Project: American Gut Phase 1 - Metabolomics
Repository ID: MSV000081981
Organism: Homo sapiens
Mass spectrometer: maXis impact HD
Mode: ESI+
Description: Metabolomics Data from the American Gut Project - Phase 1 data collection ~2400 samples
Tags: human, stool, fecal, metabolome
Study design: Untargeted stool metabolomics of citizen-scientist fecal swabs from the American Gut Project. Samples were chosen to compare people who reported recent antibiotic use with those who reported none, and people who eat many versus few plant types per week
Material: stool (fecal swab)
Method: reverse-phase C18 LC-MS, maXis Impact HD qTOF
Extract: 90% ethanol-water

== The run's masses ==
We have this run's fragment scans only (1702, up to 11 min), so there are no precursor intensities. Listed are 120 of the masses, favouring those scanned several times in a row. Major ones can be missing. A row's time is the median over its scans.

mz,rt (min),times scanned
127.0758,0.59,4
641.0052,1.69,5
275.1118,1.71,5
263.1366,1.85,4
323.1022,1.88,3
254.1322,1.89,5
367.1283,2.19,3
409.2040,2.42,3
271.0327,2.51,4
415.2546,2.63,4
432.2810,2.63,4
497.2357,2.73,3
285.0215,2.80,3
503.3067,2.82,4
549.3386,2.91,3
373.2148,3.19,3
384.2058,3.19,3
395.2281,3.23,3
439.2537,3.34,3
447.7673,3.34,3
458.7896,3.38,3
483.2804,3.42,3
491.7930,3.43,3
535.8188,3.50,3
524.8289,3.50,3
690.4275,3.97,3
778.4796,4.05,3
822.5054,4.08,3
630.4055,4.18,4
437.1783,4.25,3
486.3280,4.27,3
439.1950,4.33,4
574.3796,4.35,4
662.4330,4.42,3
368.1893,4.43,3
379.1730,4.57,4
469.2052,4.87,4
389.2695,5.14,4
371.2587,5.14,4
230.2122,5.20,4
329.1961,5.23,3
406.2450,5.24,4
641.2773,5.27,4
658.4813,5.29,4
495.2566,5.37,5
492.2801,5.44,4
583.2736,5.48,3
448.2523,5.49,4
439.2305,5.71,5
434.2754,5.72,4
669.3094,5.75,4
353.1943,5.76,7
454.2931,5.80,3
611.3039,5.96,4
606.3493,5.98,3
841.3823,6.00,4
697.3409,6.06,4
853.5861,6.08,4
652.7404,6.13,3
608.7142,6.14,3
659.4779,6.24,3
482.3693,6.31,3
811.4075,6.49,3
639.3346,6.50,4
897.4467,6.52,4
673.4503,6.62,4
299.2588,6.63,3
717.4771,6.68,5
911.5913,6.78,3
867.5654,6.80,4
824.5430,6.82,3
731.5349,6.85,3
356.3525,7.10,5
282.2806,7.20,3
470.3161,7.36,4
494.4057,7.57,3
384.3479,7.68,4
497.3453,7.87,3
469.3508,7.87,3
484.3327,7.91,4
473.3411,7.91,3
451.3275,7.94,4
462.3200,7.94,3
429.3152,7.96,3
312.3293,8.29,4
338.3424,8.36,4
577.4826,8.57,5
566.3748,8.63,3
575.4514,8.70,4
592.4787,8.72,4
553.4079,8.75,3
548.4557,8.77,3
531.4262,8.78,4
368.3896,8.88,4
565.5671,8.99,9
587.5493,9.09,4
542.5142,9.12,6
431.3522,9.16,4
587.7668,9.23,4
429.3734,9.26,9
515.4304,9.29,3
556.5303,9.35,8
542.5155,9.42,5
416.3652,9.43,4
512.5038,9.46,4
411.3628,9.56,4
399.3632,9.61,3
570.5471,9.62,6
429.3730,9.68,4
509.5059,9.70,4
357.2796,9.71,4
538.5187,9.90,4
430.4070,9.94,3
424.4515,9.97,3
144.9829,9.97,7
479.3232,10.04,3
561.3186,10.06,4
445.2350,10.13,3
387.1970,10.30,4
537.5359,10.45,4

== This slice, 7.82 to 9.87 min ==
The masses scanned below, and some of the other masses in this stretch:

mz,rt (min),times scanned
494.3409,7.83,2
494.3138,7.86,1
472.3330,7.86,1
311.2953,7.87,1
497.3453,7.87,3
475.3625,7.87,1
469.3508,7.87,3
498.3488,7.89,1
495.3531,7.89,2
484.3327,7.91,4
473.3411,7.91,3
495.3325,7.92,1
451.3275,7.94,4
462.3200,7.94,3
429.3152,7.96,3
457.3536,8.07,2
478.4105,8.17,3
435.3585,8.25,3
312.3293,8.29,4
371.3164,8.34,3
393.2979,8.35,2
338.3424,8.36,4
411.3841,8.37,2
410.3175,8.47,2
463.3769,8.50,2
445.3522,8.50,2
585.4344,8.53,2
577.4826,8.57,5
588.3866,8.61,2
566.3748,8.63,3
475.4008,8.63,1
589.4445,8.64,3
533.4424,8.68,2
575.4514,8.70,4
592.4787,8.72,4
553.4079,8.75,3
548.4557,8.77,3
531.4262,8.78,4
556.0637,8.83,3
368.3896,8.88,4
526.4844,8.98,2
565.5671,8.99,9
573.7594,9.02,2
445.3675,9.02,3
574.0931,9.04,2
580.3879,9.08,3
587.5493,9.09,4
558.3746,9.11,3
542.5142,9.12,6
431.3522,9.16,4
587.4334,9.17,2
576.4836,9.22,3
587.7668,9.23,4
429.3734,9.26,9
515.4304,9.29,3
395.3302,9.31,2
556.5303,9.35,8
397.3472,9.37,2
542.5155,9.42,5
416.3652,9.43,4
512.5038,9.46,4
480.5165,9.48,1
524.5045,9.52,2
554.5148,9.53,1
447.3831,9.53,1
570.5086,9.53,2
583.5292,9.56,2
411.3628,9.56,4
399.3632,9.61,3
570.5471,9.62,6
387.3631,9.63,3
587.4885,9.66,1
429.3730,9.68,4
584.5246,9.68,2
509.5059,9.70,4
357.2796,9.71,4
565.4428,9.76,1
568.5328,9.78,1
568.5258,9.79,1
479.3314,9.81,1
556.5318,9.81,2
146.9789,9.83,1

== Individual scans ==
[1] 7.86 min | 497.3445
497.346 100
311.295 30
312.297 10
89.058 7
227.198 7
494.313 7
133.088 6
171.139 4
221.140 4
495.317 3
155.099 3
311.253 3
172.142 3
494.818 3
Ion formula probably C28H49O7+. This scan alone may not settle the call.

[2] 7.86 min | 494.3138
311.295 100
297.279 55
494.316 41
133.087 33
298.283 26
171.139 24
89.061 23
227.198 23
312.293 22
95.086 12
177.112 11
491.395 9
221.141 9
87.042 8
Small ions: 171.139 C10H19O2+, 95.086 C7H11+.

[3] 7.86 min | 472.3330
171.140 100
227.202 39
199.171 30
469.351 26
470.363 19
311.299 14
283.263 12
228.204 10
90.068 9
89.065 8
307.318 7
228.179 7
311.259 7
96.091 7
Unknown.

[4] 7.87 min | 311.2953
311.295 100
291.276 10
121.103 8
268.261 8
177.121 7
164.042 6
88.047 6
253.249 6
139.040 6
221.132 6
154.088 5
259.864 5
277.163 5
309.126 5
Ion formula probably C20H39O2+. This scan alone may not settle the call.

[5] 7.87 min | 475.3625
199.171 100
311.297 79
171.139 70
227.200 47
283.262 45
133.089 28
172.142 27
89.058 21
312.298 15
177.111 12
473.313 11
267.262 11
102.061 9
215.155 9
Ion formula probably C26H51O7+. This scan alone may not settle the call.

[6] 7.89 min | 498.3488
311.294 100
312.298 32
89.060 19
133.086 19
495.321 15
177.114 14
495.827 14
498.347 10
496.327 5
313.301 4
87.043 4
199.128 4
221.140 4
Small ions: 89.060 C4H9O2+. Commonly read as 89.060 (polyethylene glycol unit), though other structures fit.

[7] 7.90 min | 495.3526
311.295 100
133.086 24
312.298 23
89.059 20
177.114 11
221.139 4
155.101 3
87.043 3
Ion formula probably C24H52N2O6P+. This scan alone may not settle the call.

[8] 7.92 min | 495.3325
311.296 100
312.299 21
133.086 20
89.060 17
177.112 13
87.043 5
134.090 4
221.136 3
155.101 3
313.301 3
Small ions: 89.060 C4H9O2+. Commonly read as 89.060 (polyethylene glycol unit), though other structures fit.

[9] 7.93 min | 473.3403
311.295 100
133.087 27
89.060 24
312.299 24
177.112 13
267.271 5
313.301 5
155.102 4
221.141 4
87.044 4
[M+Na]+ of C31H46O2; a weak lead is Phylloquinone, CC(=CCC1=C(C)C(=O)c2ccccc2C1=O)CCCC(C)CCCC(C)CCCC(C)C or something close to it. This scan alone may not settle the call.

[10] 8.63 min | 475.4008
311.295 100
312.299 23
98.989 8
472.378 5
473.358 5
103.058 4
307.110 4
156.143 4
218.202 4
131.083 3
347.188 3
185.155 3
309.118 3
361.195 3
Ranked ion formulas (unconfirmed): C28H51N4O2+, score 0.10.

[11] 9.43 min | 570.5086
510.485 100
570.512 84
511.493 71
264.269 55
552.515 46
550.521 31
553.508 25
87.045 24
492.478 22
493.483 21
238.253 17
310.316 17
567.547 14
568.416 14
Neutral losses: C2H4O2 to 510.485. Ion formula probably C34H68NO5+.

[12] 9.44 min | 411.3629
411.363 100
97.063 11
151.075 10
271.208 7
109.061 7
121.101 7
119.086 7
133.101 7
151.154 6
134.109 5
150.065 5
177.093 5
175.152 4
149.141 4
Ion formula probably C29H47O+. This scan alone may not settle the call.

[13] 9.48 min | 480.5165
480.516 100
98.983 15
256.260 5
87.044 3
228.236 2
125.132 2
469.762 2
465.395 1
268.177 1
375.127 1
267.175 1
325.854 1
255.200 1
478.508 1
Ion formula probably C32H66NO+. This scan alone may not settle the call.

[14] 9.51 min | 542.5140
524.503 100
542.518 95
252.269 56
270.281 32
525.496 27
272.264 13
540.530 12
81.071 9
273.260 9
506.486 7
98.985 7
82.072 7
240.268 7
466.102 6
Neutral losses: H2O to 524.503. Small ions: 81.071 C6H9+.

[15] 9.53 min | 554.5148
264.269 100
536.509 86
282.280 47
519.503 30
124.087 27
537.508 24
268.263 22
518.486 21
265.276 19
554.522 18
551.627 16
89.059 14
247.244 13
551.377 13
Likely the lipid Cer 34:1;O3 (C34H67NO4, [M+H]+).

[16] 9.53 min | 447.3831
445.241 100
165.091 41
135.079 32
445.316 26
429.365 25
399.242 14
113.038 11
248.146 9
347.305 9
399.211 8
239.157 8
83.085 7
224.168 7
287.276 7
Ion formula probably C29H51O3+. Some main peaks are unassigned, so the spectrum may be mixed.

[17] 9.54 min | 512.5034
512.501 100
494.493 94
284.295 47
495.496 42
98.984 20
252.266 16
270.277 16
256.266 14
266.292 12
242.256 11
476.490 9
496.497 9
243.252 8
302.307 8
Neutral losses: H2O to 494.493. Likely the lipid Cer 32:0;O2 (C32H65NO3, [M+H]+).

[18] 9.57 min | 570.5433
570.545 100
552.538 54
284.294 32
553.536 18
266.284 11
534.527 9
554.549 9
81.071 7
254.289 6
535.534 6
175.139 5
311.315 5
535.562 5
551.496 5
The ion is C35H72NO4+. This scan alone may not settle the call.

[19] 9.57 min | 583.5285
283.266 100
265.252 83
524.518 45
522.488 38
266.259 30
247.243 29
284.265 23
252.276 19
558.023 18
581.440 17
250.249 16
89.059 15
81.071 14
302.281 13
Ion formula probably C36H71O5+.

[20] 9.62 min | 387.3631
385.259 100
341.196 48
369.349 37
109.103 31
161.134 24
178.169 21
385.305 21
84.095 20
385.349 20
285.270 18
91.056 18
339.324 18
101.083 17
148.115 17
The ion is C27H47O+. This scan alone may not settle the call.

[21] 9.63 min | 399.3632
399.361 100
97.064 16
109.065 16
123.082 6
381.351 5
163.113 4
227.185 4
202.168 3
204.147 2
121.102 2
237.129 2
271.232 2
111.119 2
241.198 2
Neutral losses: H2O to 381.351. Likely formula C28H46O ([M+H]+, ion C28H47O+).

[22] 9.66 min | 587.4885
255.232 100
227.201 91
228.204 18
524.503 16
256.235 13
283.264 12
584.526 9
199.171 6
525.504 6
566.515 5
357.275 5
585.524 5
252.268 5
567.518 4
Ion formula probably C34H67O7+. This scan alone may not settle the call.

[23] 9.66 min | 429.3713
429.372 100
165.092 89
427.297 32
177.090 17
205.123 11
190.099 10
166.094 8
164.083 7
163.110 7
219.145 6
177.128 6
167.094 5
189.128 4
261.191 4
The ion is C29H49O2+. This scan alone may not settle the call.

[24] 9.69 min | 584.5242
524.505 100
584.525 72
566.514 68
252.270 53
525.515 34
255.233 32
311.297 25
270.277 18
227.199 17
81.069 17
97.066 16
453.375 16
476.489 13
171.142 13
Neutral losses: H2O to 566.514. Ion formula probably C35H70NO5+.

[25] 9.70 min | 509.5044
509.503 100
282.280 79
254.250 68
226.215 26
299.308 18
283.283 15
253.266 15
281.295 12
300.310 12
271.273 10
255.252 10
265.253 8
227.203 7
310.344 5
Likely formula C32H64N2O2 ([M+H]+, ion C32H65N2O2+).

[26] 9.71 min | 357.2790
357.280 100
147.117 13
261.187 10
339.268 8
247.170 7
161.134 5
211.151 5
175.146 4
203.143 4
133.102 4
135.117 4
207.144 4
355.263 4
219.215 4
Neutral losses: H2O to 339.268. The ion is C24H37O2+.

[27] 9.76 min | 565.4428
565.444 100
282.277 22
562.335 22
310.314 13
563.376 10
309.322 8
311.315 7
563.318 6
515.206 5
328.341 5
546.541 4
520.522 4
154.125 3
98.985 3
Ion formula probably C32H62NaO6+. This ion alone may not settle the call.

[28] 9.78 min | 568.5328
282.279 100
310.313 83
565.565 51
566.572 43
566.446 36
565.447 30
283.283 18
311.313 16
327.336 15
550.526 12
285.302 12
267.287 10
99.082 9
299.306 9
Ion formula probably C35H70NO4+.

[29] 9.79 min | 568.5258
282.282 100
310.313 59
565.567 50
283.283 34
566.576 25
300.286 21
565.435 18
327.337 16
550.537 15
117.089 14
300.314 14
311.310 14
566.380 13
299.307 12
Ion formula probably C35H70NO4+. This scan alone may not settle the call. Some main peaks are unassigned, so the spectrum may be mixed.

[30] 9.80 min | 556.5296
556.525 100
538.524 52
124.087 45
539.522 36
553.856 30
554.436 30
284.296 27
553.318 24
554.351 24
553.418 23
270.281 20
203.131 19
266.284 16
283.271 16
Ion formula probably C34H70NO4+.

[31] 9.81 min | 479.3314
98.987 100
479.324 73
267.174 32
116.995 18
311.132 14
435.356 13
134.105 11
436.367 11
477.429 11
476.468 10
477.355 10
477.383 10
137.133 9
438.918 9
Small ions: 137.133 C10H17+.

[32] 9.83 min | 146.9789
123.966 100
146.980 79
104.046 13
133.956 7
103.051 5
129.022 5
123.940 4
Likely inorganic or metal-containing ion.

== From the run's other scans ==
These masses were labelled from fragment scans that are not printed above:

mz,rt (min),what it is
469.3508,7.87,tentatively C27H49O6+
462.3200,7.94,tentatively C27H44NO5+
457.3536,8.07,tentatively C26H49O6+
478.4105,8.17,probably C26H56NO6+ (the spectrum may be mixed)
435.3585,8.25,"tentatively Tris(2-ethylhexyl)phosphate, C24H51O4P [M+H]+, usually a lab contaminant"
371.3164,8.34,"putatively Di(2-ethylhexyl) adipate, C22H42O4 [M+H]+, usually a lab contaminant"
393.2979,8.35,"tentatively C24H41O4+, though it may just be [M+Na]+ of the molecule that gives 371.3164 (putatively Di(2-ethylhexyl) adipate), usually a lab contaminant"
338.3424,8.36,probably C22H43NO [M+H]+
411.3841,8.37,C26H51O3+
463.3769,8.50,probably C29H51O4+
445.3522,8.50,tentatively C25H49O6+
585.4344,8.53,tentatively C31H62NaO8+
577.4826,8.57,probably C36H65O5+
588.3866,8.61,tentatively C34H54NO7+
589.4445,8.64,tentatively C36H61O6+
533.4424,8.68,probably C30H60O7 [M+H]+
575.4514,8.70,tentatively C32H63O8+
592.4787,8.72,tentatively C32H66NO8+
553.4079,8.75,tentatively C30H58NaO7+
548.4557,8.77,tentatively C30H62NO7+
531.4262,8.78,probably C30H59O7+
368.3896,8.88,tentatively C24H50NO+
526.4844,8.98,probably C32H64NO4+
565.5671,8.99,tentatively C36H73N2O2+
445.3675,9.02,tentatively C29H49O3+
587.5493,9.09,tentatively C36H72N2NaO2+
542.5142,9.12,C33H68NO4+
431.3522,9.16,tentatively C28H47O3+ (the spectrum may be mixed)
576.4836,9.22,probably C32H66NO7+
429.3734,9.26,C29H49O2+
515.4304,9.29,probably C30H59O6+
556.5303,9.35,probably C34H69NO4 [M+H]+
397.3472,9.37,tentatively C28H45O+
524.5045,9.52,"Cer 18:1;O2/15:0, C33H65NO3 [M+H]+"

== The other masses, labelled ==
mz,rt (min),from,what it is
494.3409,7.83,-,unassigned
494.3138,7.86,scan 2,unassigned
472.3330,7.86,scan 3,unassigned
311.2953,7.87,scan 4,tentatively C20H39O2+
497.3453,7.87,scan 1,tentatively C28H49O7+
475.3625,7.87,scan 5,tentatively C26H51O7+
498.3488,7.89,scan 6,unassigned
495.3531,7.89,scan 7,tentatively C24H52N2O6P+
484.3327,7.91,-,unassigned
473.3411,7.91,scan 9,"tentatively Phylloquinone or an isomer, C31H46O2 [M+Na]+, though it lies in a PEG-type series"
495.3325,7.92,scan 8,unassigned
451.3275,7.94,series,"likely a PEG-type polymer or detergent, one of a series 44.026 Da apart in neutral mass"
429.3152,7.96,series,"likely a PEG-type polymer or detergent, one of a series 44.026 Da apart in neutral mass"
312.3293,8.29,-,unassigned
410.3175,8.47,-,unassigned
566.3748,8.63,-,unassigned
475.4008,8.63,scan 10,unassigned
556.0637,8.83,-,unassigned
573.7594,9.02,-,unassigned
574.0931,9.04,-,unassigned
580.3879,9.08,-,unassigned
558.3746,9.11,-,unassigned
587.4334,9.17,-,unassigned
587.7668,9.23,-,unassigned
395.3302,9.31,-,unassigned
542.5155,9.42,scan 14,unassigned
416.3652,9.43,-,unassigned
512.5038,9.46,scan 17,"likely Cer 32:0;O2, C32H65NO3 [M+H]+"
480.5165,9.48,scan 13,tentatively C32H66NO+
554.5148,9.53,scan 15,"likely Cer 34:1;O3, C34H67NO4 [M+H]+"
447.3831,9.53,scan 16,tentatively C29H51O3+ (the spectrum may be mixed)
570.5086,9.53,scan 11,tentatively C34H68NO5+
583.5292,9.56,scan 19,tentatively C36H71O5+
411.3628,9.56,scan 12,tentatively C29H47O+
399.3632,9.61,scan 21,probably C28H46O [M+H]+
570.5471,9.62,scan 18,probably C35H72NO4+
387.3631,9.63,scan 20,probably C27H47O+
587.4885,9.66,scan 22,tentatively C34H67O7+
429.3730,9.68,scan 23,probably C29H49O2+
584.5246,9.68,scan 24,tentatively C35H70NO5+
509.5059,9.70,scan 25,probably C32H64N2O2 [M+H]+
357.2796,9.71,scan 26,probably C24H37O2+
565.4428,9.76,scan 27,tentatively C32H62NaO6+
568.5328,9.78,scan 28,tentatively C35H70NO4+
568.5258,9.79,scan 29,tentatively C35H70NO4+ (the spectrum may be mixed)
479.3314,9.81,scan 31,unassigned
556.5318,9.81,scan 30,tentatively C34H70NO4+
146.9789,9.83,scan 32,probably an inorganic or metal-containing ion